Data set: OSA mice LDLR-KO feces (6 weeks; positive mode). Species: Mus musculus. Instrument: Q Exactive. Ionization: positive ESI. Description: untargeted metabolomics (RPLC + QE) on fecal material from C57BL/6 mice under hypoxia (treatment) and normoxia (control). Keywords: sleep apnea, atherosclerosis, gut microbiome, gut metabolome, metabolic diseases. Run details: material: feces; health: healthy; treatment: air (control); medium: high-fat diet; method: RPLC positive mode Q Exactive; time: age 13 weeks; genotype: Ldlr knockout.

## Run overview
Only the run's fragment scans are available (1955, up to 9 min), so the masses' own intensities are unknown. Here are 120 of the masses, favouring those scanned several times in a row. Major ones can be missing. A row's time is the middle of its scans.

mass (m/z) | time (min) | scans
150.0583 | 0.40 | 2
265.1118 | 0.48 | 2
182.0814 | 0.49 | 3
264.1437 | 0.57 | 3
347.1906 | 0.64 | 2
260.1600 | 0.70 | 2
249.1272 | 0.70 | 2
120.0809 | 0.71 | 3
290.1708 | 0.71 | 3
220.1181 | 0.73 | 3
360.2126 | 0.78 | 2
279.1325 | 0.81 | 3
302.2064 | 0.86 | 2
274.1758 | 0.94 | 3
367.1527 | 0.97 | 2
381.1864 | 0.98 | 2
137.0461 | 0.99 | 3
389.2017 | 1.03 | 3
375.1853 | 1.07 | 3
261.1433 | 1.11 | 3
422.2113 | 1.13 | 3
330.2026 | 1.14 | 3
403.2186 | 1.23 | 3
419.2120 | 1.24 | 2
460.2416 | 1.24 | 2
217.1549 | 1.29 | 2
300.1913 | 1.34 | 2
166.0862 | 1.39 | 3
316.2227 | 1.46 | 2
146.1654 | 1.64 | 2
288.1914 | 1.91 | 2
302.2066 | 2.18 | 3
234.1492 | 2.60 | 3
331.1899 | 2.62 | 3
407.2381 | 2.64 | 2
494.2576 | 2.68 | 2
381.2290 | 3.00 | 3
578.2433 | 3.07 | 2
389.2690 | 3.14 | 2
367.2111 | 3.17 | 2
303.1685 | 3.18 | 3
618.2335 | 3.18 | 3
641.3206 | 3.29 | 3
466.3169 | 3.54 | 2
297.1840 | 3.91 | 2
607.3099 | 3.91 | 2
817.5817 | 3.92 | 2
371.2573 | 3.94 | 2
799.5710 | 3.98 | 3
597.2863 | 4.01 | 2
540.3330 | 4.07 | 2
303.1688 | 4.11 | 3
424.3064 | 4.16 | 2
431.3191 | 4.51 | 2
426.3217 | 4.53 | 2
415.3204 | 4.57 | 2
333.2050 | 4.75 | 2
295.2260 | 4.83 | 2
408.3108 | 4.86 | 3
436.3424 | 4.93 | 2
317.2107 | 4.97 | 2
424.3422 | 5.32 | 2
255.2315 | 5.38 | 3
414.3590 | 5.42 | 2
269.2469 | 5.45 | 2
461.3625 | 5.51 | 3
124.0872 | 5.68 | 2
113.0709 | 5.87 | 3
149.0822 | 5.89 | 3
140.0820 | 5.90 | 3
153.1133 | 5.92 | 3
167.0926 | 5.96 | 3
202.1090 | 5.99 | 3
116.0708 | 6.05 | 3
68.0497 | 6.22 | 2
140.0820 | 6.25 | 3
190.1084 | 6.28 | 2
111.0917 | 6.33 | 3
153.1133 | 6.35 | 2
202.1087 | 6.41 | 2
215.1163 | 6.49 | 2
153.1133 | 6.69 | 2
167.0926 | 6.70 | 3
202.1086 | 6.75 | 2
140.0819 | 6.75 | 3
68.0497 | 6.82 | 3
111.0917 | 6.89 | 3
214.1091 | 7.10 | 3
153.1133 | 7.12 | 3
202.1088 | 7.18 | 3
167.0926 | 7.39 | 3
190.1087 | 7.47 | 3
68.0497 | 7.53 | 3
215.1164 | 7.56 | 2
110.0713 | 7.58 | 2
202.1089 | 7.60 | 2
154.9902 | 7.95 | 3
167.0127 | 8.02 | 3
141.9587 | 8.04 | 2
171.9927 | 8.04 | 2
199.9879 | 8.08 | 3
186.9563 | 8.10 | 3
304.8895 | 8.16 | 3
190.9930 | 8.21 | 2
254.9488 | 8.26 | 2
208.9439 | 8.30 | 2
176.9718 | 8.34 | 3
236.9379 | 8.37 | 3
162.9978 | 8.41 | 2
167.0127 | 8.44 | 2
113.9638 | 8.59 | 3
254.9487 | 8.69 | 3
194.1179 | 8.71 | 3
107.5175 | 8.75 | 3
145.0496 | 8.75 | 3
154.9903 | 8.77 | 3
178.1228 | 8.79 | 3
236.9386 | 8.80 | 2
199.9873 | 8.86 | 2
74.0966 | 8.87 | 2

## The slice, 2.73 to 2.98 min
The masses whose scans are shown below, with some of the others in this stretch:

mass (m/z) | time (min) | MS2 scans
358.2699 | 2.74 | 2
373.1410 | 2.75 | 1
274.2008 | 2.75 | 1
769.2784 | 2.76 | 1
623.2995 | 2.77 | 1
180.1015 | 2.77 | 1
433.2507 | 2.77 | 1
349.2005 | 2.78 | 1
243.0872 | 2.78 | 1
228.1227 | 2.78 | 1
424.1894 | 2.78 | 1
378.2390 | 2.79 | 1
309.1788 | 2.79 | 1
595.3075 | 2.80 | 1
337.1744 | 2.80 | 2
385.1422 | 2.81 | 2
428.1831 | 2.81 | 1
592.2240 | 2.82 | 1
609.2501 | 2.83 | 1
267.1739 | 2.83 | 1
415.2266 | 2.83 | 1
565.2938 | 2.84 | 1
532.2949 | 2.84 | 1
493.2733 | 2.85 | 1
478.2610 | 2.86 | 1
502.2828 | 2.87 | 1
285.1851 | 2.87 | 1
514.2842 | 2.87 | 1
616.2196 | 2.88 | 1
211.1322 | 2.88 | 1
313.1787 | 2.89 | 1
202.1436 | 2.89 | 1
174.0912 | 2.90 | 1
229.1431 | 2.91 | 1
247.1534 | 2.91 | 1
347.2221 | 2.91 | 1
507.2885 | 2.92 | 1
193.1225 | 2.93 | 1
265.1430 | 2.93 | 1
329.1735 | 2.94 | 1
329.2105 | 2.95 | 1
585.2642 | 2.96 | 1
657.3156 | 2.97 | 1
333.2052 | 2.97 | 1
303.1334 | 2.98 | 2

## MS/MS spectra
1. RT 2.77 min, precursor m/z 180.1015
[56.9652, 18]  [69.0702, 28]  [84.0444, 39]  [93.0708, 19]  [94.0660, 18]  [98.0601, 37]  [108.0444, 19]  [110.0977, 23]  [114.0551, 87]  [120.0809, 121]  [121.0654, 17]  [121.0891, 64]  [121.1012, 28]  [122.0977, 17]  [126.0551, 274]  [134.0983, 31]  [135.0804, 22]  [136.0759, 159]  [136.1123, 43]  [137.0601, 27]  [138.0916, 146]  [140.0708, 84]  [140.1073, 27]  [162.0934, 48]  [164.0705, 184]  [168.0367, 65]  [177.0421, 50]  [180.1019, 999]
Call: Ion formula C10H14NO2+; adduct and structure open. May be an in-source fragment. Estimated probability 0.99.
Peak assignments: 69.0702 = C5H9+; 84.0444 = C4H6NO+; 93.0708 = C7H9+; 94.0660 = C6H8N+; 98.0601 = C5H8NO+; 108.0444 = C6H6NO+; 114.0551 = C5H8NO2+; 120.0809 = C8H10N+; 121.0654 = C8H9O+; 121.0891 = C8H11N+•; 121.1012 = C9H13+; 126.0551 = C6H8NO2+; 135.0804 = C9H11O+; 136.0759 = C8H10NO+; 136.1123 = C9H14N+; 137.0601 = C8H9O2+; 138.0916 = C8H12NO+; 140.0708 = C7H10NO2+; 164.0705 = C9H10NO2+; 180.1019 = C10H14NO2+ precursor

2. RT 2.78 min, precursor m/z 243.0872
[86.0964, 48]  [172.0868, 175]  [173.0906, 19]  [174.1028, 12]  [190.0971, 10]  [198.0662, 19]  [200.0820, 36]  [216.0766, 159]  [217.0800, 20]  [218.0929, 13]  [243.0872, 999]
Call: [M+H]+ of lumichrome (C12H10N4O2); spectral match. Cc1cc2nc3[nH]c(=O)[nH]c(=O)c3nc2cc1C.
Peak assignments: 172.0868 = C10H10N3+; 198.0662 = C11H8N3O+; 200.0820 = C11H10N3O+; 216.0766 = C11H10N3O2+; 243.0872 = C12H11N4O2+ precursor

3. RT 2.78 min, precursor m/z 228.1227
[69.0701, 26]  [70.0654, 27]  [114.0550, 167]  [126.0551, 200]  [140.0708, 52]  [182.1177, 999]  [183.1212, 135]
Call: Ion C11H18NO4+, likely [M+H]+ of C11H17NO4; structure open. Estimated probability 0.99. Likely class: Carboxylic acids and derivatives.
Peak assignments: 114.0550 = C5H8NO2+; 126.0551 = C6H8NO2+; 140.0708 = C7H10NO2+; 182.1177 = C10H16NO2+
Structure candidates for C11H17NO4 [M+H]+, most likely first: 2-(2,6-dioxopiperidin-1-yl)-4-methylpentanoic acid, CC(C)CC(C(=O)O)N1C(=O)CCCC1=O (0.15); 2-(2,6-dioxopiperidin-1-yl)-3-methylpentanoic acid, CCC(C)C(C(=O)O)N1C(=O)CCCC1=O (0.14); 2-(2,6-dioxopiperidin-1-yl)hexanoic acid, CCCCC(C(=O)O)N1C(=O)CCCC1=O (0.08); none of these (0.63)

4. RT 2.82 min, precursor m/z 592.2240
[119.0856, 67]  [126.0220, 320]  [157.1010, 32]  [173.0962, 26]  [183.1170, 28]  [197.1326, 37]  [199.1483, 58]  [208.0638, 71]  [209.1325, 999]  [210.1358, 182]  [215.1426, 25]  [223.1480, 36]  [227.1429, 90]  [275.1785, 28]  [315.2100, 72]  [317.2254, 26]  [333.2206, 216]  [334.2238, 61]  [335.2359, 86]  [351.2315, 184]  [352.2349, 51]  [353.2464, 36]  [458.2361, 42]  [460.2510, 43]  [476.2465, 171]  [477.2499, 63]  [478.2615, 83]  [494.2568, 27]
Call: Ion formula C26H42NO10S2+; adduct and structure open. Estimated probability 0.90. Likely class: Steroids and steroid derivatives.
Peak assignments: 119.0856 = C9H11+; 126.0220 = C2H8NO3S+; 199.1483 = C15H19+; 208.0638 = C7H14NO4S+; 209.1325 = C16H17+; 227.1429 = C16H19O+; 315.2100 = C24H27+; 333.2206 = C24H29O+; 335.2359 = C24H31O+; 351.2315 = C24H31O2+; 460.2510 = C22H38NO9+; 476.2465 = C22H38NO10+; 478.2615 = C22H40NO10+

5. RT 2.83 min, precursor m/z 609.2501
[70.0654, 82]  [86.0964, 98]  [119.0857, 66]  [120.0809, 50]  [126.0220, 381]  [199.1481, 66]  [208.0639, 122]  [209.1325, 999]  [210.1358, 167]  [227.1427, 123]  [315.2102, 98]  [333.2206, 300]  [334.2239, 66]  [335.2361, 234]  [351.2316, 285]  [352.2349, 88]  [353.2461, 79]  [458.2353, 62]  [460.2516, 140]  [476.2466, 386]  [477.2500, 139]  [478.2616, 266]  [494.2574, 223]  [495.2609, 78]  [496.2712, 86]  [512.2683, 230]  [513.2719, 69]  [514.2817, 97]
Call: Ion C26H45N2O10S2+, likely [M+NH4]+ of C26H41NO10S2; structure open. Estimated probability 0.92. Likely class: Steroids and steroid derivatives.
Peak assignments: 70.0654 = C4H8N+; 86.0964 = C5H12N+; 119.0857 = C9H11+; 120.0809 = C8H10N+; 126.0220 = C2H8NO3S+; 199.1481 = C15H19+; 208.0639 = C7H14NO4S+; 227.1427 = C16H19O+; 460.2516 = C22H38NO9+; 478.2616 = C22H40NO10+; 494.2574 = C23H44NO6S2+; 512.2683 = C26H42NO7S+; 514.2817 = C26H44NO7S+

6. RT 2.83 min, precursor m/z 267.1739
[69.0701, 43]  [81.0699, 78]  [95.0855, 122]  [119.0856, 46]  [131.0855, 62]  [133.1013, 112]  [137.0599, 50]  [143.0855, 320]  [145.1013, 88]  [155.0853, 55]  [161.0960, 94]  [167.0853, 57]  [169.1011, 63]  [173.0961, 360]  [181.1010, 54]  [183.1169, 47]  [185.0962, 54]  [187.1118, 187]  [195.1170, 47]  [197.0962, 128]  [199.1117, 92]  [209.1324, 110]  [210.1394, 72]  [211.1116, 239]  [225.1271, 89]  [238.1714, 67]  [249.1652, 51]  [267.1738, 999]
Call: Ion formula C19H23O+; adduct and structure open. Estimated probability 0.99.
Peak assignments: 69.0701 = C5H9+; 81.0699 = C6H9+; 95.0855 = C7H11+; 119.0856 = C9H11+; 131.0855 = C10H11+; 133.1013 = C10H13+; 143.0855 = C11H11+; 145.1013 = C11H13+; 155.0853 = C12H11+; 161.0960 = C11H13O+; 167.0853 = C13H11+; 169.1011 = C13H13+; 173.0961 = C12H13O+; 181.1010 = C14H13+; 183.1169 = C14H15+; 185.0962 = C13H13O+; 187.1118 = C13H15O+; 195.1170 = C15H15+; 197.0962 = C14H13O+; 199.1117 = C14H15O+; 209.1324 = C16H17+; 210.1394 = C16H18+•; 211.1116 = C15H15O+; 225.1271 = C16H17O+; 238.1714 = C18H22+•; 249.1652 = C19H21+; 267.1738 = C19H23O+ precursor

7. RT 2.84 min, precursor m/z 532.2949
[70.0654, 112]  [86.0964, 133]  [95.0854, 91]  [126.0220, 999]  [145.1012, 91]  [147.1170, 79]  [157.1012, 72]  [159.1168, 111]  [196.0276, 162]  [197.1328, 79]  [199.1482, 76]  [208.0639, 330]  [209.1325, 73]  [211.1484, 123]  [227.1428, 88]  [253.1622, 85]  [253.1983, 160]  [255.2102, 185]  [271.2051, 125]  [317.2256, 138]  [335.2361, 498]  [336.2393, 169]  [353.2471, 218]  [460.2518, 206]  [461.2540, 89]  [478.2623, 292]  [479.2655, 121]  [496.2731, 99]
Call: Ion C26H46NO8S+, likely [M+H]+ of C26H45NO8S; structure open. Estimated probability 0.93. Likely class: Steroids and steroid derivatives.
Peak assignments: 70.0654 = C4H8N+; 86.0964 = C5H12N+; 95.0854 = C7H11+; 126.0220 = C2H8NO3S+; 145.1012 = C11H13+; 147.1170 = C11H15+; 157.1012 = C12H13+; 159.1168 = C12H15+; 196.0276 = C5H10NO5S+; 197.1328 = C15H17+; 199.1482 = C15H19+; 208.0639 = C7H14NO4S+; 209.1325 = C16H17+; 211.1484 = C16H19+; 227.1428 = C16H19O+; 253.1622 = C15H25OS+; 253.1983 = C16H29S+; 255.2102 = C19H27+; 271.2051 = C19H27O+; 317.2256 = C24H29+; 335.2361 = C24H31O+; 353.2471 = C24H33O2+; 460.2518 = C26H38NO4S+; 478.2623 = C26H40NO5S+; 496.2731 = C26H42NO6S+
Structure candidates for C26H45NO8S [M+H]+, most likely first: CC(CCC(=O)NCCS(=O)(=O)O)C1CCC2(O)C3C(O)CC4CC(O)CC(O)C4(C)C3CCC12C (0.04); CC(CCC(=O)NCCS(=O)(=O)O)C1CCC2C3C(O)C(O)C4CC(O)CCC4(C)C3CC(O)C12C (in silico) (0.03); CC(CCC(=O)NCCS(=O)(=O)O)C1C(O)CC2C3C(O)C(O)C4CC(O)CCC4(C)C3CCC21C (in silico) (0.03); none of these (0.90)

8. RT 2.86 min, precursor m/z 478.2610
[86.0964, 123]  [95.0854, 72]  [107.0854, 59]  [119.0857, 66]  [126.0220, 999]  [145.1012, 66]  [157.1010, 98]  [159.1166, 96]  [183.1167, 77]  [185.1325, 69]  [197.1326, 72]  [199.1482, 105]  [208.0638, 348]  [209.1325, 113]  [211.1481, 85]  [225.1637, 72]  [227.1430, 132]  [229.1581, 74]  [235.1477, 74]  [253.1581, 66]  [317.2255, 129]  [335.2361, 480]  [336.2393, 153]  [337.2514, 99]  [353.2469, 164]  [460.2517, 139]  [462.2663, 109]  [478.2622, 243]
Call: Ion formula C26H40NO5S+; adduct and structure open. Estimated probability 1.00. Likely class: Steroids and steroid derivatives. May be an in-source fragment.
Peak assignments: 86.0964 = C5H12N+; 95.0854 = C7H11+; 107.0854 = C8H11+; 119.0857 = C9H11+; 126.0220 = C2H8NO3S+; 145.1012 = C11H13+; 157.1010 = C12H13+; 159.1166 = C12H15+; 183.1167 = C14H15+; 185.1325 = C14H17+; 197.1326 = C15H17+; 199.1482 = C15H19+; 208.0638 = C7H14NO4S+; 209.1325 = C16H17+; 211.1481 = C16H19+; 225.1637 = C17H21+; 227.1430 = C16H19O+; 229.1581 = C16H21O+; 235.1477 = C18H19+; 253.1581 = C18H21O+; 317.2255 = C24H29+; 335.2361 = C24H31O+; 337.2514 = C24H33O+; 353.2469 = C24H33O2+; 460.2517 = C26H38NO4S+; 478.2622 = C26H40NO5S+ precursor

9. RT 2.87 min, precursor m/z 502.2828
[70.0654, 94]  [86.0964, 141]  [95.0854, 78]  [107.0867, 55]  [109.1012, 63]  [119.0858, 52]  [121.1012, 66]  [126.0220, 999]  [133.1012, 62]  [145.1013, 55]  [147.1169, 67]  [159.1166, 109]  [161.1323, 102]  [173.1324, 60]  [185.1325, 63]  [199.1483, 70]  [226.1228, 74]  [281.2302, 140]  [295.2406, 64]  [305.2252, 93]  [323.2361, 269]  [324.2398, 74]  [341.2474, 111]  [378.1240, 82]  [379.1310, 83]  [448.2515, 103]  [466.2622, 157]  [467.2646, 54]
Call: Ion C25H44NO7S+, likely [M+H]+ of C25H43NO7S; structure open. Estimated probability 0.98. Likely class: Steroids and steroid derivatives.
Peak assignments: 70.0654 = C4H8N+; 86.0964 = C5H12N+; 95.0854 = C7H11+; 107.0867 = C8H11+; 109.1012 = C8H13+; 119.0858 = C9H11+; 121.1012 = C9H13+; 126.0220 = C2H8NO3S+; 133.1012 = C10H13+; 145.1013 = C11H13+; 147.1169 = C11H15+; 159.1166 = C12H15+; 161.1323 = C12H17+; 173.1324 = C13H17+; 185.1325 = C14H17+; 199.1483 = C15H19+; 226.1228 = C15H16NO+; 281.2302 = C18H33S+; 295.2406 = C22H31+; 305.2252 = C23H29+; 323.2361 = C23H31O+; 341.2474 = C23H33O2+; 448.2515 = C25H38NO4S+; 466.2622 = C25H40NO5S+
Structure candidates for C25H43NO7S [M+H]+, most likely first: CC(CC(=O)NCCS(=O)(=O)O)C1CCC2C3C(O)C(O)C4CC(O)CCC4(C)C3CCC12C (in silico) (0.13); CC(CC(=O)NCCS(=O)(=O)O)C1CCC2C3C(O)CC4CC(O)CCC4(C)C3CC(O)C12C (0.06); CC12CCC(O)CC1CC(O)C1C2CCC2(C)C(C(CO)CC(=O)NCCS(=O)(=O)O)CCC12 (in silico) (0.03); none of these (0.78)

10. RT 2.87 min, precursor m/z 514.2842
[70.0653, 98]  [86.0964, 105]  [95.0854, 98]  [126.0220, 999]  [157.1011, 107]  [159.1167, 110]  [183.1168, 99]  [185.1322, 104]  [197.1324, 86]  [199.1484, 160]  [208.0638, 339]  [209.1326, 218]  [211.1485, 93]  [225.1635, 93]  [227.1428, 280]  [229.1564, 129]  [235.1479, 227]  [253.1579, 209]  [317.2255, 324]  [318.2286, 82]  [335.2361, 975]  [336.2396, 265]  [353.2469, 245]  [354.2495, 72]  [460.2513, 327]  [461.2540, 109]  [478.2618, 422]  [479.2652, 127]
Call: Appears at about the same time as scan 7, and the two masses fit one molecule, C26H45NO8S, as [M+H]+ there and [M+H-H2O]+ here. From this scan alone: Tentatively 7-oxo-taurodeoxycholate, CC(CCC(=O)NCCS(=O)(=O)O)C1CCC2C3C(=O)CC4CC(O)CCC4(C)C3CC(O)C12C (C26H43NO7S, [M+H]+). Estimated probability 0.54.
Peak assignments: 70.0653 = C4H8N+; 86.0964 = C5H12N+; 95.0854 = C7H11+; 126.0220 = C2H8NO3S+; 157.1011 = C12H13+; 159.1167 = C12H15+; 183.1168 = C14H15+; 185.1322 = C14H17+; 197.1324 = C15H17+; 199.1484 = C15H19+; 208.0638 = C7H14NO4S+; 209.1326 = C16H17+; 211.1485 = C16H19+; 225.1635 = C17H21+; 227.1428 = C16H19O+; 235.1479 = C18H19+; 253.1579 = C18H21O+; 317.2255 = C24H29+; 335.2361 = C24H31O+; 353.2469 = C24H33O2+; 460.2513 = C26H38NO4S+; 478.2618 = C26H40NO5S+
Structure candidates for C26H43NO7S [M+H]+, most likely first: 7-oxo-taurodeoxycholate, CC(CCC(=O)NCCS(=O)(=O)O)C1CCC2C3C(=O)CC4CC(O)CCC4(C)C3CC(O)C12C (0.54); none of these (0.46)

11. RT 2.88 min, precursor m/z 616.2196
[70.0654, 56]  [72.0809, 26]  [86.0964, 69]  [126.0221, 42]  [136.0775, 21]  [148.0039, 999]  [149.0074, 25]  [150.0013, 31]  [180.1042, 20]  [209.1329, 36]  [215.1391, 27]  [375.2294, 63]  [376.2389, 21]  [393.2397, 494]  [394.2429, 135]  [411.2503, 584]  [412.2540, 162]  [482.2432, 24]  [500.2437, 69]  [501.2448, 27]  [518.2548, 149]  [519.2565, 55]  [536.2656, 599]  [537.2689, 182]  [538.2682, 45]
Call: Ion C26H43NNaO10S2+, likely [M+Na]+ of C26H43NO10S2; structure open. Estimated probability 0.99.
Peak assignments: 70.0654 = C4H8N+; 86.0964 = C5H12N+; 126.0221 = C2H8NO3S+; 411.2503 = C24H36NaO4+; 518.2548 = C26H41NNaO6S+; 536.2656 = C26H43NNaO7S+
Structure candidates for C26H43NO10S2 [M+Na]+, most likely first: CC(CCC(=O)NCCS(=O)(=O)O)C1CCC2C3C(=O)CC4CC(OS(=O)(=O)O)CCC4(C)C3CC(O)C12C (in silico) (0.07); CC(CCC(=O)NCCS(=O)(=O)O)C1CCC2C3C(OS(=O)(=O)O)CC4CC(=O)CCC4(C)C3CC(O)C12C (in silico) (0.04); none of these (0.89)

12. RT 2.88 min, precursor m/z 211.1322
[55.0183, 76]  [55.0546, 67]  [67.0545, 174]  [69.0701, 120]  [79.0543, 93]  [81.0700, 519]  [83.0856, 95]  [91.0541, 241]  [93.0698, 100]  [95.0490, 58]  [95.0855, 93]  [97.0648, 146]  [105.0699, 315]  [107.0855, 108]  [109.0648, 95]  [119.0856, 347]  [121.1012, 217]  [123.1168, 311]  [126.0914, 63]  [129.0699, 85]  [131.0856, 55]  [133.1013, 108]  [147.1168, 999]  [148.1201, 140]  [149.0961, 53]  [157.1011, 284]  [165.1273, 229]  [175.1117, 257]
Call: Ion formula C12H19O3+; adduct and structure open. May be an in-source fragment. Estimated probability 1.00.
Peak assignments: 55.0183 = C3H3O+; 55.0546 = C4H7+; 67.0545 = C5H7+; 69.0701 = C5H9+; 79.0543 = C6H7+; 81.0700 = C6H9+; 83.0856 = C6H11+; 91.0541 = C7H7+; 93.0698 = C7H9+; 95.0490 = C6H7O+; 95.0855 = C7H11+; 97.0648 = C6H9O+; 105.0699 = C8H9+; 107.0855 = C8H11+; 109.0648 = C7H9O+; 119.0856 = C9H11+; 121.1012 = C9H13+; 123.1168 = C9H15+; 129.0699 = C10H9+; 131.0856 = C10H11+; 133.1013 = C10H13+; 147.1168 = C11H15+; 149.0961 = C10H13O+; 157.1011 = C12H13+; 165.1273 = C11H17O+; 175.1117 = C12H15O+

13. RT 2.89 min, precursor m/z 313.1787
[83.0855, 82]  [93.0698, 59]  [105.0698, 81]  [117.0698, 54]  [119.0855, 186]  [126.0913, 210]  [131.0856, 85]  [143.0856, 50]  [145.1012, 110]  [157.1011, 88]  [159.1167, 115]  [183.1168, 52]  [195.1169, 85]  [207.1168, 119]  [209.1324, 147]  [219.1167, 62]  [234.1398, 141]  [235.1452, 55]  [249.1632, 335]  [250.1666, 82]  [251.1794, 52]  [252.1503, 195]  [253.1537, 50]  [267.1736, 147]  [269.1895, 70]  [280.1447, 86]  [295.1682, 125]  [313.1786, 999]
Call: Ion formula C20H25O3+; adduct and structure open. Estimated probability 0.99.
Peak assignments: 83.0855 = C6H11+; 93.0698 = C7H9+; 105.0698 = C8H9+; 117.0698 = C9H9+; 119.0855 = C9H11+; 131.0856 = C10H11+; 143.0856 = C11H11+; 145.1012 = C11H13+; 157.1011 = C12H13+; 159.1167 = C12H15+; 183.1168 = C14H15+; 195.1169 = C15H15+; 207.1168 = C16H15+; 209.1324 = C16H17+; 219.1167 = C17H15+; 234.1398 = C18H18+•; 249.1632 = C19H21+; 251.1794 = C19H23+; 252.1503 = C18H20O+•; 267.1736 = C19H23O+; 269.1895 = C19H25O+; 280.1447 = C19H20O2+•; 295.1682 = C20H23O2+; 313.1786 = C20H25O3+ precursor

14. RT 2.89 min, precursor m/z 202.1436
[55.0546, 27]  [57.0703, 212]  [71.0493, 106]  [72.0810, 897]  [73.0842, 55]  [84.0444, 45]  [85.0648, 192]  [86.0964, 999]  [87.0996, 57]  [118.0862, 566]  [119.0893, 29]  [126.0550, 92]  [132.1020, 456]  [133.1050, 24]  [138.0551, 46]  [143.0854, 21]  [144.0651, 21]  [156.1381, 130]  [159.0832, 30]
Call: Ion C10H20NO3+, likely [M+H]+ of C10H19NO3; structure open. Estimated probability 0.99. Likely class: Carboxylic acids and derivatives.
Peak assignments: 57.0703 = C4H9+; 71.0493 = C4H7O+; 72.0810 = C4H10N+; 84.0444 = C4H6NO+; 85.0648 = C5H9O+; 86.0964 = C5H12N+; 118.0862 = C5H12NO2+; 132.1020 = C6H14NO2+; 156.1381 = C9H18NO+

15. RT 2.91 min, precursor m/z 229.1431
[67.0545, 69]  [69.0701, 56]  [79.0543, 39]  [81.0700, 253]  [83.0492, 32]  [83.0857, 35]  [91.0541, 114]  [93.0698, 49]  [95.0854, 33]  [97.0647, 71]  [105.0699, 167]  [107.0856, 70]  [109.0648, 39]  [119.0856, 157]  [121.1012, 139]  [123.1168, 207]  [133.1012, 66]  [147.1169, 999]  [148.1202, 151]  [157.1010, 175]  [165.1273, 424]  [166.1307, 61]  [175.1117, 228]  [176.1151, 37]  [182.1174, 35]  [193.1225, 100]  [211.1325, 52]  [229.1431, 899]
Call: Ion formula C12H21O4+; adduct and structure open. Estimated probability 1.00.
Peak assignments: 67.0545 = C5H7+; 69.0701 = C5H9+; 81.0700 = C6H9+; 91.0541 = C7H7+; 93.0698 = C7H9+; 97.0647 = C6H9O+; 105.0699 = C8H9+; 107.0856 = C8H11+; 119.0856 = C9H11+; 121.1012 = C9H13+; 123.1168 = C9H15+; 133.1012 = C10H13+; 147.1169 = C11H15+; 157.1010 = C12H13+; 165.1273 = C11H17O+; 175.1117 = C12H15O+; 193.1225 = C12H17O2+; 211.1325 = C12H19O3+; 229.1431 = C12H21O4+ precursor

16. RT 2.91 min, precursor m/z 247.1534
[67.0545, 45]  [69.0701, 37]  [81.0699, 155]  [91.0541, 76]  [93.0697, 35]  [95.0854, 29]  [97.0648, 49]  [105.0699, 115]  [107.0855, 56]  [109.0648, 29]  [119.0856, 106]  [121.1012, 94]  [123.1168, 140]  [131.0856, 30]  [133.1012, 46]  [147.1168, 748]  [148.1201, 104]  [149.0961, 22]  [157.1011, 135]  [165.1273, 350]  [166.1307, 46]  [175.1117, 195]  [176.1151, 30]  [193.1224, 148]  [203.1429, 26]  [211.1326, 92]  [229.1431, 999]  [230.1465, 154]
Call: Ion C12H23O5+, likely [M+H]+ of C12H22O5; structure open. Estimated probability 0.99.
Peak assignments: 67.0545 = C5H7+; 81.0699 = C6H9+; 91.0541 = C7H7+; 97.0648 = C6H9O+; 105.0699 = C8H9+; 107.0855 = C8H11+; 119.0856 = C9H11+; 121.1012 = C9H13+; 123.1168 = C9H15+; 133.1012 = C10H13+; 147.1168 = C11H15+; 157.1011 = C12H13+; 165.1273 = C11H17O+; 175.1117 = C12H15O+; 193.1224 = C12H17O2+; 211.1326 = C12H19O3+; 229.1431 = C12H21O4+
Structure candidates for C12H22O5 [M+H]+, most likely first: 3-hydroxydodecanedioic acid, O=C(O)CCCCCCCCC(O)CC(=O)O (0.43); 6-hydroxydodecanedioic acid, O=C(O)CCCCCC(O)CCCCC(=O)O (0.08); 5-hydroxydodecanedioic acid, O=C(O)CCCCCCC(O)CCCC(=O)O (0.05); none of these (0.44)

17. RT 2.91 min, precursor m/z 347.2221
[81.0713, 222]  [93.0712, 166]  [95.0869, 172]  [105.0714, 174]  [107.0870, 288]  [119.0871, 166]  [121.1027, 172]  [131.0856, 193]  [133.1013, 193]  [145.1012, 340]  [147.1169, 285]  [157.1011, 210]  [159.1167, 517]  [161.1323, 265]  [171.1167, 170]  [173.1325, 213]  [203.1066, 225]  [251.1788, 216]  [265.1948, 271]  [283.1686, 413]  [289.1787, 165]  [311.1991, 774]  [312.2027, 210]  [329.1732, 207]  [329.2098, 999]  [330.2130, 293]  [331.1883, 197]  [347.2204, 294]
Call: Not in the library, but it fragments like Digitoxigenin (CC12CCC(O)CC1CCC1C2CCC2(C)C(C3=CC(=O)OC3)CCC12O) offset by -28.0313 = -C2H4. Formula C21H30O4, [M+H]+. The formula is firmer than the structure.
Peak assignments: 131.0856 = C10H11+; 133.1013 = C10H13+; 145.1012 = C11H13+; 147.1169 = C11H15+; 157.1011 = C12H13+; 159.1167 = C12H15+; 161.1323 = C12H17+; 171.1167 = C13H15+; 173.1325 = C13H17+; 203.1066 = C13H15O2+; 251.1788 = C19H23+; 265.1948 = C20H25+; 311.1991 = C21H27O2+; 329.2098 = C21H29O3+; 347.2204 = C21H31O4+ precursor

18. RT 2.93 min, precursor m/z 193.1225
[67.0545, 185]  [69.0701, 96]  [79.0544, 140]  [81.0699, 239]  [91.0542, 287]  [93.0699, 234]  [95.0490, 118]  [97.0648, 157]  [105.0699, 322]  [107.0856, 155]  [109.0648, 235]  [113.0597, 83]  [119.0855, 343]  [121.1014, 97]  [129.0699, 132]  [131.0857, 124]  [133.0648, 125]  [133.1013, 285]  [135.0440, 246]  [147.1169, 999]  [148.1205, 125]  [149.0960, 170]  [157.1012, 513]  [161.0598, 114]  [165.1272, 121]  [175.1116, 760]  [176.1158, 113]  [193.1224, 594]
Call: Ion formula C12H17O2+; adduct and structure open. May be an in-source fragment. Estimated probability 1.00.
Peak assignments: 67.0545 = C5H7+; 69.0701 = C5H9+; 79.0544 = C6H7+; 81.0699 = C6H9+; 91.0542 = C7H7+; 93.0699 = C7H9+; 95.0490 = C6H7O+; 97.0648 = C6H9O+; 105.0699 = C8H9+; 107.0856 = C8H11+; 109.0648 = C7H9O+; 113.0597 = C6H9O2+; 119.0855 = C9H11+; 121.1014 = C9H13+; 129.0699 = C10H9+; 131.0857 = C10H11+; 133.0648 = C9H9O+; 133.1013 = C10H13+; 135.0440 = C8H7O2+; 147.1169 = C11H15+; 149.0960 = C10H13O+; 157.1012 = C12H13+; 165.1272 = C11H17O+; 175.1116 = C12H15O+; 193.1224 = C12H17O2+ precursor

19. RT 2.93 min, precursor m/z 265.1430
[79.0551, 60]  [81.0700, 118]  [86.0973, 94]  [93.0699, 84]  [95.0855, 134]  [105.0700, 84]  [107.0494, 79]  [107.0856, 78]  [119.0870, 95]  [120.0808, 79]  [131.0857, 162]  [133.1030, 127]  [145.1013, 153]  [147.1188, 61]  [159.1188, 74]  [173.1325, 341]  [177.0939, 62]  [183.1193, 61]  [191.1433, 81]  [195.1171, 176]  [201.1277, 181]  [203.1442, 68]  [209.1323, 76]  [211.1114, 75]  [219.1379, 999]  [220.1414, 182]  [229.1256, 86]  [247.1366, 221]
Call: Ion C15H21O4+, likely [M+H]+ of C15H20O4; structure open. Estimated probability 0.95.
Peak assignments: 79.0551 = C6H7+; 81.0700 = C6H9+; 93.0699 = C7H9+; 95.0855 = C7H11+; 105.0700 = C8H9+; 107.0494 = C7H7O+; 107.0856 = C8H11+; 131.0857 = C10H11+; 145.1013 = C11H13+; 173.1325 = C13H17+; 191.1433 = C13H19O+; 201.1277 = C14H17O+; 203.1442 = C14H19O+; 211.1114 = C15H15O+; 219.1379 = C14H19O2+
Structure candidates for C15H20O4 [M+H]+, most likely first: C=C1C(=O)OCC1CC=C(C)CC1CC(C)C(=O)O1 (0.22); coriolopsin B, CC1(C)CC2=C(C(=O)O)C3CCC(C)(OC3=O)C2C1 (0.03); none of these (0.75)

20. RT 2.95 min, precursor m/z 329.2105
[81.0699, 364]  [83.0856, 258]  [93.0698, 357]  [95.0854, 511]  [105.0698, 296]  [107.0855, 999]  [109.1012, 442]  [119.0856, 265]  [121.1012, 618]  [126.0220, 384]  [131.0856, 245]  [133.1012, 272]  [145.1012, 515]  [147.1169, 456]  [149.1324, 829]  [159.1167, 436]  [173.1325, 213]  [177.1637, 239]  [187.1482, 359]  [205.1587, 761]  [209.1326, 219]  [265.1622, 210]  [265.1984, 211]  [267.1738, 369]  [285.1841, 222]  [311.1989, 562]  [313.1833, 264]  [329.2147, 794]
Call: Appears at about the same time as scan 17, and together they fit one molecule, C21H30O4, as [M+H]+ there and [M+H-H2O]+ here. The ion is then C21H29O3+.
Peak assignments: 81.0699 = C6H9+; 83.0856 = C6H11+; 93.0698 = C7H9+; 95.0854 = C7H11+; 105.0698 = C8H9+; 107.0855 = C8H11+; 109.1012 = C8H13+; 119.0856 = C9H11+; 121.1012 = C9H13+; 131.0856 = C10H11+; 133.1012 = C10H13+; 145.1012 = C11H13+; 147.1169 = C11H15+; 149.1324 = C11H17+; 159.1167 = C12H15+; 173.1325 = C13H17+; 177.1637 = C13H21+; 187.1482 = C14H19+; 205.1587 = C14H21O+; 209.1326 = C16H17+; 267.1738 = C19H23O+; 285.1841 = C19H25O2+; 311.1989 = C21H27O2+; 329.2147 = C21H29O3+ precursor

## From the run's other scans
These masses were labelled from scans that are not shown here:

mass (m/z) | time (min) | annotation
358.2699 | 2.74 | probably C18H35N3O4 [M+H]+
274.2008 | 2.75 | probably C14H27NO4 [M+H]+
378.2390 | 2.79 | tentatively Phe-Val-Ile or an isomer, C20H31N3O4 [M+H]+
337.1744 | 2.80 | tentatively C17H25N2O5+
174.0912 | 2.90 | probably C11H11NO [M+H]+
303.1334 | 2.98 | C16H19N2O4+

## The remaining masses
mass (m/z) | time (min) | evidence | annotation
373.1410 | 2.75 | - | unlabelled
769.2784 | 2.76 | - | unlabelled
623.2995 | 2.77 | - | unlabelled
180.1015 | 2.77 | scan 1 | C10H14NO2+
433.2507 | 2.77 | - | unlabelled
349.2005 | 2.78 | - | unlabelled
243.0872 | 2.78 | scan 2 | putatively lumichrome, C12H10N4O2 [M+H]+
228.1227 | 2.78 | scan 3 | probably C11H17NO4 [M+H]+
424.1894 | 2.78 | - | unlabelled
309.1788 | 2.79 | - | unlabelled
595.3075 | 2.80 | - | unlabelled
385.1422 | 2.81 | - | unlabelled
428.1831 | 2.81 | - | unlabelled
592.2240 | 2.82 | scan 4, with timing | probably [M+H]+ of the molecule that gives 609.2501 (C26H41NO10S2)
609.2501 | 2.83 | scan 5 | probably C26H41NO10S2 [M+NH4]+
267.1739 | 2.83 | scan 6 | C19H23O+
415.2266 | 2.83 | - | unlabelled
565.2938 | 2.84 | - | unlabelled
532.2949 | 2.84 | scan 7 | probably C26H45NO8S [M+H]+
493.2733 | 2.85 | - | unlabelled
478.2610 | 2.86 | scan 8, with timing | probably [M+H-2H2O]+ of the molecule that gives 514.2842 (tentatively 7-oxo-taurodeoxycholate)
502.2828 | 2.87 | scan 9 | probably C25H43NO7S [M+H]+
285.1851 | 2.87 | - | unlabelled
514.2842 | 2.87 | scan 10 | tentatively 7-oxo-taurodeoxycholate, C26H43NO7S [M+H]+
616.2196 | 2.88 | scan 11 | probably C26H43NO10S2 [M+Na]+
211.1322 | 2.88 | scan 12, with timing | probably [M+H-2H2O]+ of the molecule that gives 247.1534 (C12H22O5)
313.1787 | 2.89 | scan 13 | C20H25O3+
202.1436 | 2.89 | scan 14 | probably C10H19NO3 [M+H]+
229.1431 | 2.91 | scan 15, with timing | probably [M+H-H2O]+ of the molecule that gives 247.1534 (C12H22O5)
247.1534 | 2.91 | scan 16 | probably C12H22O5 [M+H]+
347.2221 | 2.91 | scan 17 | probably C21H30O4 [M+H]+
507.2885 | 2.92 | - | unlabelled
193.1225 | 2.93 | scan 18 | C12H17O2+
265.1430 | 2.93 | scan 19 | probably C15H20O4 [M+H]+
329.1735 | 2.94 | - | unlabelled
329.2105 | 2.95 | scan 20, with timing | probably [M+H-H2O]+ of the molecule that gives 347.2221 (C21H30O4)
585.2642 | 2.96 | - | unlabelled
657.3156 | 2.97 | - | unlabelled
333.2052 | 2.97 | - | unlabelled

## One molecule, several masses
- At 2.83 min, 2 masses probably come from one molecule, C26H41NO10S2: 609.2501 [M+NH4]+ and 592.2240 [M+H]+.
- At 2.87 min, 2 masses probably come from one molecule, tentatively 7-oxo-taurodeoxycholate (C26H43NO7S): 514.2842 [M+H]+ and 478.2610 [M+H-2H2O]+.
- At 2.91 min, 3 masses probably come from one molecule, C12H22O5: 247.1534 [M+H]+, 229.1431 [M+H-H2O]+ and 211.1322 [M+H-2H2O]+.
- At 2.91 min, 2 masses probably come from one molecule, C21H30O4: 347.2221 [M+H]+ and 329.2105 [M+H-H2O]+.